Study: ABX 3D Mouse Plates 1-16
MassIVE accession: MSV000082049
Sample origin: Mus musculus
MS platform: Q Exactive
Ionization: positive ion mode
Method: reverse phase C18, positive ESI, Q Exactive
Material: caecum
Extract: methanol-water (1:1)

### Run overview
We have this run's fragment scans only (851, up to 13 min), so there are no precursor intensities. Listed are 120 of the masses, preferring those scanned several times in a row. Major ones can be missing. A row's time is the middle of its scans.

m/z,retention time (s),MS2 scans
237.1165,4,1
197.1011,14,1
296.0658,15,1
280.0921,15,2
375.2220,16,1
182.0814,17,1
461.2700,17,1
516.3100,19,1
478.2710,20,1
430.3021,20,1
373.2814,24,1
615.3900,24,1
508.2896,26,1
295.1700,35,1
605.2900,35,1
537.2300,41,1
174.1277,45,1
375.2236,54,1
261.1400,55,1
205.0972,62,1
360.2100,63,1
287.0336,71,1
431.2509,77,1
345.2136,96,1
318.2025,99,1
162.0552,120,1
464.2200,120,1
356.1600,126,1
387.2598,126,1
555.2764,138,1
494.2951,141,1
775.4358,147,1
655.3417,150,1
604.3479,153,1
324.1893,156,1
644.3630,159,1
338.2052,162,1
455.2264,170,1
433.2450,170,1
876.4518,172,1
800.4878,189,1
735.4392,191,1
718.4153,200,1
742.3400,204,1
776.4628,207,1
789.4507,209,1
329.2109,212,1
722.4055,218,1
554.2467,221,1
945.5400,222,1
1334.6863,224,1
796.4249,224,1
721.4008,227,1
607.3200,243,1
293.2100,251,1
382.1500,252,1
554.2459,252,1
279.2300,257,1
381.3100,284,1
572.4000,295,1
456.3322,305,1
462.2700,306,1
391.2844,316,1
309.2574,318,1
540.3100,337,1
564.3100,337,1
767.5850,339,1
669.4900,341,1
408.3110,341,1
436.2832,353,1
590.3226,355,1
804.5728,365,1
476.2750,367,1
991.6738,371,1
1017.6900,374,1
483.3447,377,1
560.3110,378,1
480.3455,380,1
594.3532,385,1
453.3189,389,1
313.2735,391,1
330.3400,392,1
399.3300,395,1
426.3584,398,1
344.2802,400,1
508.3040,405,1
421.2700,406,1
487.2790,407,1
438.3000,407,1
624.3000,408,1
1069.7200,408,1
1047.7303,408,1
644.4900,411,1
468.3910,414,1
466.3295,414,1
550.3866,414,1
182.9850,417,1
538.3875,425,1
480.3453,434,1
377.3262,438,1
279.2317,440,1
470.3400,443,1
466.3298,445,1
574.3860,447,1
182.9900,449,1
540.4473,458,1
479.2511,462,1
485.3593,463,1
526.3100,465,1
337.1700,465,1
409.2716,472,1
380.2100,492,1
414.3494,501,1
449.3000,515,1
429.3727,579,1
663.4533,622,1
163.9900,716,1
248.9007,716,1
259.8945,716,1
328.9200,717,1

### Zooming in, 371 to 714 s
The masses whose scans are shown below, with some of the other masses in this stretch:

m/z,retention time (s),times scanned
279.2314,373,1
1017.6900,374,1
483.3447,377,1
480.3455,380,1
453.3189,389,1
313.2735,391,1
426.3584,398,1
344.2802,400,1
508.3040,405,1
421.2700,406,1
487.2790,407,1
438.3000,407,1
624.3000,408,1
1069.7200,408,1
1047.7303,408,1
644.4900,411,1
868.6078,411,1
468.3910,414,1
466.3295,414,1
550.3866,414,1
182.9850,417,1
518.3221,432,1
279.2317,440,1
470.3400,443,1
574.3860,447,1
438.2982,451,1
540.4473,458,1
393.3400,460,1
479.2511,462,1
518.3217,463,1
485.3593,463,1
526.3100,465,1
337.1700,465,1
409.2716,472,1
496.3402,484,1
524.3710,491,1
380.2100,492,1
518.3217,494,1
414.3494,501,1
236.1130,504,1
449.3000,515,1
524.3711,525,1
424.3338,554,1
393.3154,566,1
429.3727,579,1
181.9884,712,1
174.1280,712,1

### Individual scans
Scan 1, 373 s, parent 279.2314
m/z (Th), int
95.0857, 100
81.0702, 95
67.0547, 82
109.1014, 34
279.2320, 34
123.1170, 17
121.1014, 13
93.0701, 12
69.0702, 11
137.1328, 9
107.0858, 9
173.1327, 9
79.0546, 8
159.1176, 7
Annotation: The ion is C18H31O2+. Likely class: Fatty Acyls.
Annotated peaks:
67.0547 = C5H7+
69.0702 = C5H9+
79.0546 = C6H7+
81.0702 = C6H9+ (loss of C12H22O2)
93.0701 = C7H9+ (loss of C11H22O2)
95.0857 = C7H11+ (loss of C11H20O2)
107.0858 = C8H11+ (loss of C10H20O2)
109.1014 = C8H13+ (loss of C10H18O2)
121.1014 = C9H13+ (loss of C9H18O2)
123.1170 = C9H15+ (loss of C9H16O2)
137.1328 = C10H17+ (loss of C8H14O2)
279.2320 = C18H31O2+ (precursor)

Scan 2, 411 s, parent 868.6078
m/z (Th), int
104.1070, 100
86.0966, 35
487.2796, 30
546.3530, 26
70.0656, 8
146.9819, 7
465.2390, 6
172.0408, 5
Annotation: Small ions: 104.1070 C5H14NO+, 86.0966 C5H12N+, 70.0656 C4H8N+.

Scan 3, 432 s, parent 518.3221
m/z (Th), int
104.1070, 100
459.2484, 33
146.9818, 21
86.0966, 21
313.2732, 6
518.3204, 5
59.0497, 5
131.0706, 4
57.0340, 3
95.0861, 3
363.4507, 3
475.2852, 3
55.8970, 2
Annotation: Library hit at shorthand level: LPC 16:0 | C24H50NO7P | [M+Na]+. (lysophosphatidylcholine).
Annotated peaks:
86.0966 = C5H12N+
95.0861 = C7H11+
104.1070 = C5H14NO+
146.9818 = C2H5NaO4P+
313.2732 = C19H37O3+
459.2484 = C21H41NaO7P+ (loss of C3H9N)
518.3204 = C24H50NNaO7P+ (precursor)

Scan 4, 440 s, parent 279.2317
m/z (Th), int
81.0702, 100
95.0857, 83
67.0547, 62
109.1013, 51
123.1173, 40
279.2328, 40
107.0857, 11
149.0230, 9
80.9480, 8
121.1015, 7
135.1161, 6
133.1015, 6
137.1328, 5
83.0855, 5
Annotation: The ion is C18H31O2+. Likely class: Fatty Acyls.
Annotated peaks:
67.0547 = C5H7+
81.0702 = C6H9+ (loss of C12H22O2)
83.0855 = C6H11+ (loss of C12H20O2)
95.0857 = C7H11+ (loss of C11H20O2)
107.0857 = C8H11+ (loss of C10H20O2)
109.1013 = C8H13+ (loss of C10H18O2)
121.1015 = C9H13+ (loss of C9H18O2)
123.1173 = C9H15+ (loss of C9H16O2)
133.1015 = C10H13+ (loss of C8H18O2)
135.1161 = C10H15+ (loss of C8H16O2)
137.1328 = C10H17+ (loss of C8H14O2)
279.2328 = C18H31O2+ (precursor)

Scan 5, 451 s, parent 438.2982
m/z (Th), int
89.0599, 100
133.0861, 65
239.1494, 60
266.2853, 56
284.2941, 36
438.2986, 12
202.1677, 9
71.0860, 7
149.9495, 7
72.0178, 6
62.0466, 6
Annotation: [M+H]+ of C21H44NO6P. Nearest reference: LPE O-16:1; the fit is partial. The chain is known only by its carbons and double bonds. Compound class: ether lysophosphatidylethanolamine.
Annotated peaks:
266.2853 = C18H36N+ (loss of C3H9O6P)
284.2941 = C18H38NO+ (loss of C3H7O5P)
438.2986 = C21H45NO6P+ (precursor)

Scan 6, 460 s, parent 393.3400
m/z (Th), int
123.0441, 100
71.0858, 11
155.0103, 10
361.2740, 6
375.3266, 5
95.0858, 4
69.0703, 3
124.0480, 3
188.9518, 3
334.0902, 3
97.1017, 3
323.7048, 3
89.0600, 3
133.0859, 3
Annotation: Small ions: 123.0441 C7H7O2+, 71.0858 C5H11+.

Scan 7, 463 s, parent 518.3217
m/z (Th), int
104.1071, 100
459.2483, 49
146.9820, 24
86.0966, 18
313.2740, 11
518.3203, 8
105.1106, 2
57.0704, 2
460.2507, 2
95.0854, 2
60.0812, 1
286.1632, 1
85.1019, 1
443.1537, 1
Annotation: Lipid LPC 16:0 (C24H50NO7P, [M+Na]+), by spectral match. Branching and the place of the chain on the backbone are not determined. Belongs to lysophosphatidylcholine.
Annotated peaks:
57.0704 = C4H9+
60.0812 = C3H10N+
86.0966 = C5H12N+
95.0854 = C7H11+
104.1071 = C5H14NO+
146.9820 = C2H5NaO4P+
313.2740 = C19H37O3+
459.2483 = C21H41NaO7P+ (loss of C3H9N)
518.3203 = C24H50NNaO7P+ (precursor)

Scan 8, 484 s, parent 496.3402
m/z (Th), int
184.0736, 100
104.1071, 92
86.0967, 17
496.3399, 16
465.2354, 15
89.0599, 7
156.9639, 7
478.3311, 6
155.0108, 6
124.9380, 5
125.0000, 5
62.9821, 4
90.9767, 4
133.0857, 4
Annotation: Fragments are those of a lysophosphatidylcholine. Mass fits LPC 16:0, C24H50NO7P, as [M+H]+. The spectrum gives chain length, not branching or attachment site.
Annotated peaks:
86.0967 = C5H12N+
104.1071 = C5H14NO+
125.0000 = C2H6O4P+
155.0108 = C3H8O5P+
184.0736 = C5H15NO4P+
478.3311 = C24H49NO6P+ (loss of H2O)
496.3399 = C24H51NO7P+ (precursor)

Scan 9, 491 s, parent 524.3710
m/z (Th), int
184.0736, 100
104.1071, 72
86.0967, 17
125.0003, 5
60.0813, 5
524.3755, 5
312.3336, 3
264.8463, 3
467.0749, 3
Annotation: LPC 18:0, C26H54NO7P, [M+H]+; lysophosphatidylcholine by its class-specific fragments. Branching and the place of the chain on the backbone are not determined.
Annotated peaks:
60.0813 = C3H10N+
86.0967 = C5H12N+
104.1071 = C5H14NO+
125.0003 = C2H6O4P+
184.0736 = C5H15NO4P+
524.3755 = C26H55NO7P+ (precursor)

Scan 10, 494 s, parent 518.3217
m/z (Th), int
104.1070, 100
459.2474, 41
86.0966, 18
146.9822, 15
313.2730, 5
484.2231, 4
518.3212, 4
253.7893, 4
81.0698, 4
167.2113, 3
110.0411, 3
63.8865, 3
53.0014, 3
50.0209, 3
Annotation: C24H50NO7P, seen as [M+Na]+: LPC 16:0. Branching and the place of the chain on the backbone are not determined. Compound class: lysophosphatidylcholine.
Annotated peaks:
81.0698 = C6H9+
86.0966 = C5H12N+
104.1070 = C5H14NO+
146.9822 = C2H5NaO4P+
313.2730 = C19H37O3+
459.2474 = C21H41NaO7P+ (loss of C3H9N)
518.3212 = C24H50NNaO7P+ (precursor)

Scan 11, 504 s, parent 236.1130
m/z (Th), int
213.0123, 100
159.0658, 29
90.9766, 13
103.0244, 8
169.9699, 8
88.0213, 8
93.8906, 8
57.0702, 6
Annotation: Ion formula probably C9H18NO6+. This ion alone may not settle the call. Much of the strong signal is not assigned to this ion.

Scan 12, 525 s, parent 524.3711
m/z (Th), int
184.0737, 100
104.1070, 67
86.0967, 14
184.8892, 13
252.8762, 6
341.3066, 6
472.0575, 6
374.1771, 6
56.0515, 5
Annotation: Lipid: LPC 18:0 (C26H54NO7P, [M+H]+). The spectrum gives chain length, not branching or attachment site.
Annotated peaks:
86.0967 = C5H12N+
104.1070 = C5H14NO+
184.0737 = C5H15NO4P+
341.3066 = C21H41O3+ (loss of C5H14NO4P)

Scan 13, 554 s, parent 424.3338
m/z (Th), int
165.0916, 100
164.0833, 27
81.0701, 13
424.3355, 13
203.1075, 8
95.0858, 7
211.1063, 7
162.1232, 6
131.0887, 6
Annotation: Small ions: 165.0916 C10H13O2+, 162.1232 C6H16N3O2+, 95.0858 C7H11+, 81.0701 C6H9+. Formula candidates: C25H47NO2P+ 0.15.

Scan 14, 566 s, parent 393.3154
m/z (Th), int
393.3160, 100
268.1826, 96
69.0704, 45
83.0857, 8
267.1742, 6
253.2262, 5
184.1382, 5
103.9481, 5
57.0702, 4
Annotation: The ion is C28H41O+. Likely class: Steroids and steroid derivatives.
Annotated peaks:
57.0702 = C4H9+
69.0704 = C5H9+
83.0857 = C6H11+
267.1742 = C19H23O+ (loss of C9H18)
268.1826 = C19H24O+•
393.3160 = C28H41O+ (precursor)

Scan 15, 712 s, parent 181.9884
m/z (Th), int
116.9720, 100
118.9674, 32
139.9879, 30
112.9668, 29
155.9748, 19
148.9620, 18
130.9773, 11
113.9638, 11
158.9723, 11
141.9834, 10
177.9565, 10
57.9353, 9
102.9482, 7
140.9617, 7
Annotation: Reads as inorganic or metal-containing ion.

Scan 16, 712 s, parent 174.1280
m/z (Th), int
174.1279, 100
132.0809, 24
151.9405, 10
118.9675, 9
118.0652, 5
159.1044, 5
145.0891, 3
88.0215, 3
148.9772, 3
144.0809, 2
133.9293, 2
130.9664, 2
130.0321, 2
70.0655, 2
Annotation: The ion is C12H16N+.
Annotated peaks:
70.0655 = C4H8N+ (loss of C8H8)
118.0652 = C8H8N+ (loss of C4H8)
132.0809 = C9H10N+ (loss of C3H6)
144.0809 = C10H10N+ (loss of C2H6)
145.0891 = C10H11N+•
159.1044 = C11H13N+•
174.1279 = C12H16N+ (precursor)
Candidates for C12H15N [M+H]+, with the chance of each:
2,2,4-Trimethyl-1,2-dihydroquinoline, CC1=CC(C)(C)Nc2ccccc21, p=21%
other, p=79%

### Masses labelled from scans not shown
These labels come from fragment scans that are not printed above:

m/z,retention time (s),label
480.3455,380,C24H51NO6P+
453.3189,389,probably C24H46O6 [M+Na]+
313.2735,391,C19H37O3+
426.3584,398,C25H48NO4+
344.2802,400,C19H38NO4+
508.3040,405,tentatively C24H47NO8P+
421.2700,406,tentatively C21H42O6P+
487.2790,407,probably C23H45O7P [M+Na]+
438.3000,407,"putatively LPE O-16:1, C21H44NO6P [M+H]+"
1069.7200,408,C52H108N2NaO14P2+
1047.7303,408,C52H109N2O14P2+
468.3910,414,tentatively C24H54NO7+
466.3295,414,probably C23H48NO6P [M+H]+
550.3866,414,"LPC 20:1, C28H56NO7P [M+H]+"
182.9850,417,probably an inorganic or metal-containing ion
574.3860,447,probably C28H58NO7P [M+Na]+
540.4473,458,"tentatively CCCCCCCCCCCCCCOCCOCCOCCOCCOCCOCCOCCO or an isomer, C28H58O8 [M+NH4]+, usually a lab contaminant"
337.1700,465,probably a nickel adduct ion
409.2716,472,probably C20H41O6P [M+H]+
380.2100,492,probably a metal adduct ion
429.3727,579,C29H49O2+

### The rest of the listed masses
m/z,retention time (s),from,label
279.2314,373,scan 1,C18H31O2+
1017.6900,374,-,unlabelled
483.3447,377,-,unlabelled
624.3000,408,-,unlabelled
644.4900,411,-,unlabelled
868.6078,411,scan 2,unlabelled
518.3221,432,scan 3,"putatively LPC 16:0, C24H50NO7P [M+Na]+"
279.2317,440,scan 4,C18H31O2+
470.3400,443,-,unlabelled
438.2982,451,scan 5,"tentatively LPE O-16:1 or an isomer, C21H44NO6P [M+H]+"
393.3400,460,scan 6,unlabelled
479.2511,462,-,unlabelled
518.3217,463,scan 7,"putatively LPC 16:0, C24H50NO7P [M+Na]+"
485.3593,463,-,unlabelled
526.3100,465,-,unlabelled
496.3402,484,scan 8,"LPC 16:0, C24H50NO7P [M+H]+"
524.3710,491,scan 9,"LPC 18:0, C26H54NO7P [M+H]+"
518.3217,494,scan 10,"putatively LPC 16:0, C24H50NO7P [M+Na]+"
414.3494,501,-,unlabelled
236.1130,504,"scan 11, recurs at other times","tentatively C9H18NO6+ (the spectrum may be mixed) (perhaps background, or a peak's tail)"
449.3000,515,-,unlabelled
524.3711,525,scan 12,"LPC 18:0, C26H54NO7P [M+H]+"
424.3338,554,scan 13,unlabelled
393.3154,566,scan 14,C28H41O+
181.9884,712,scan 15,probably an inorganic or metal-containing ion
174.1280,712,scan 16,C12H16N+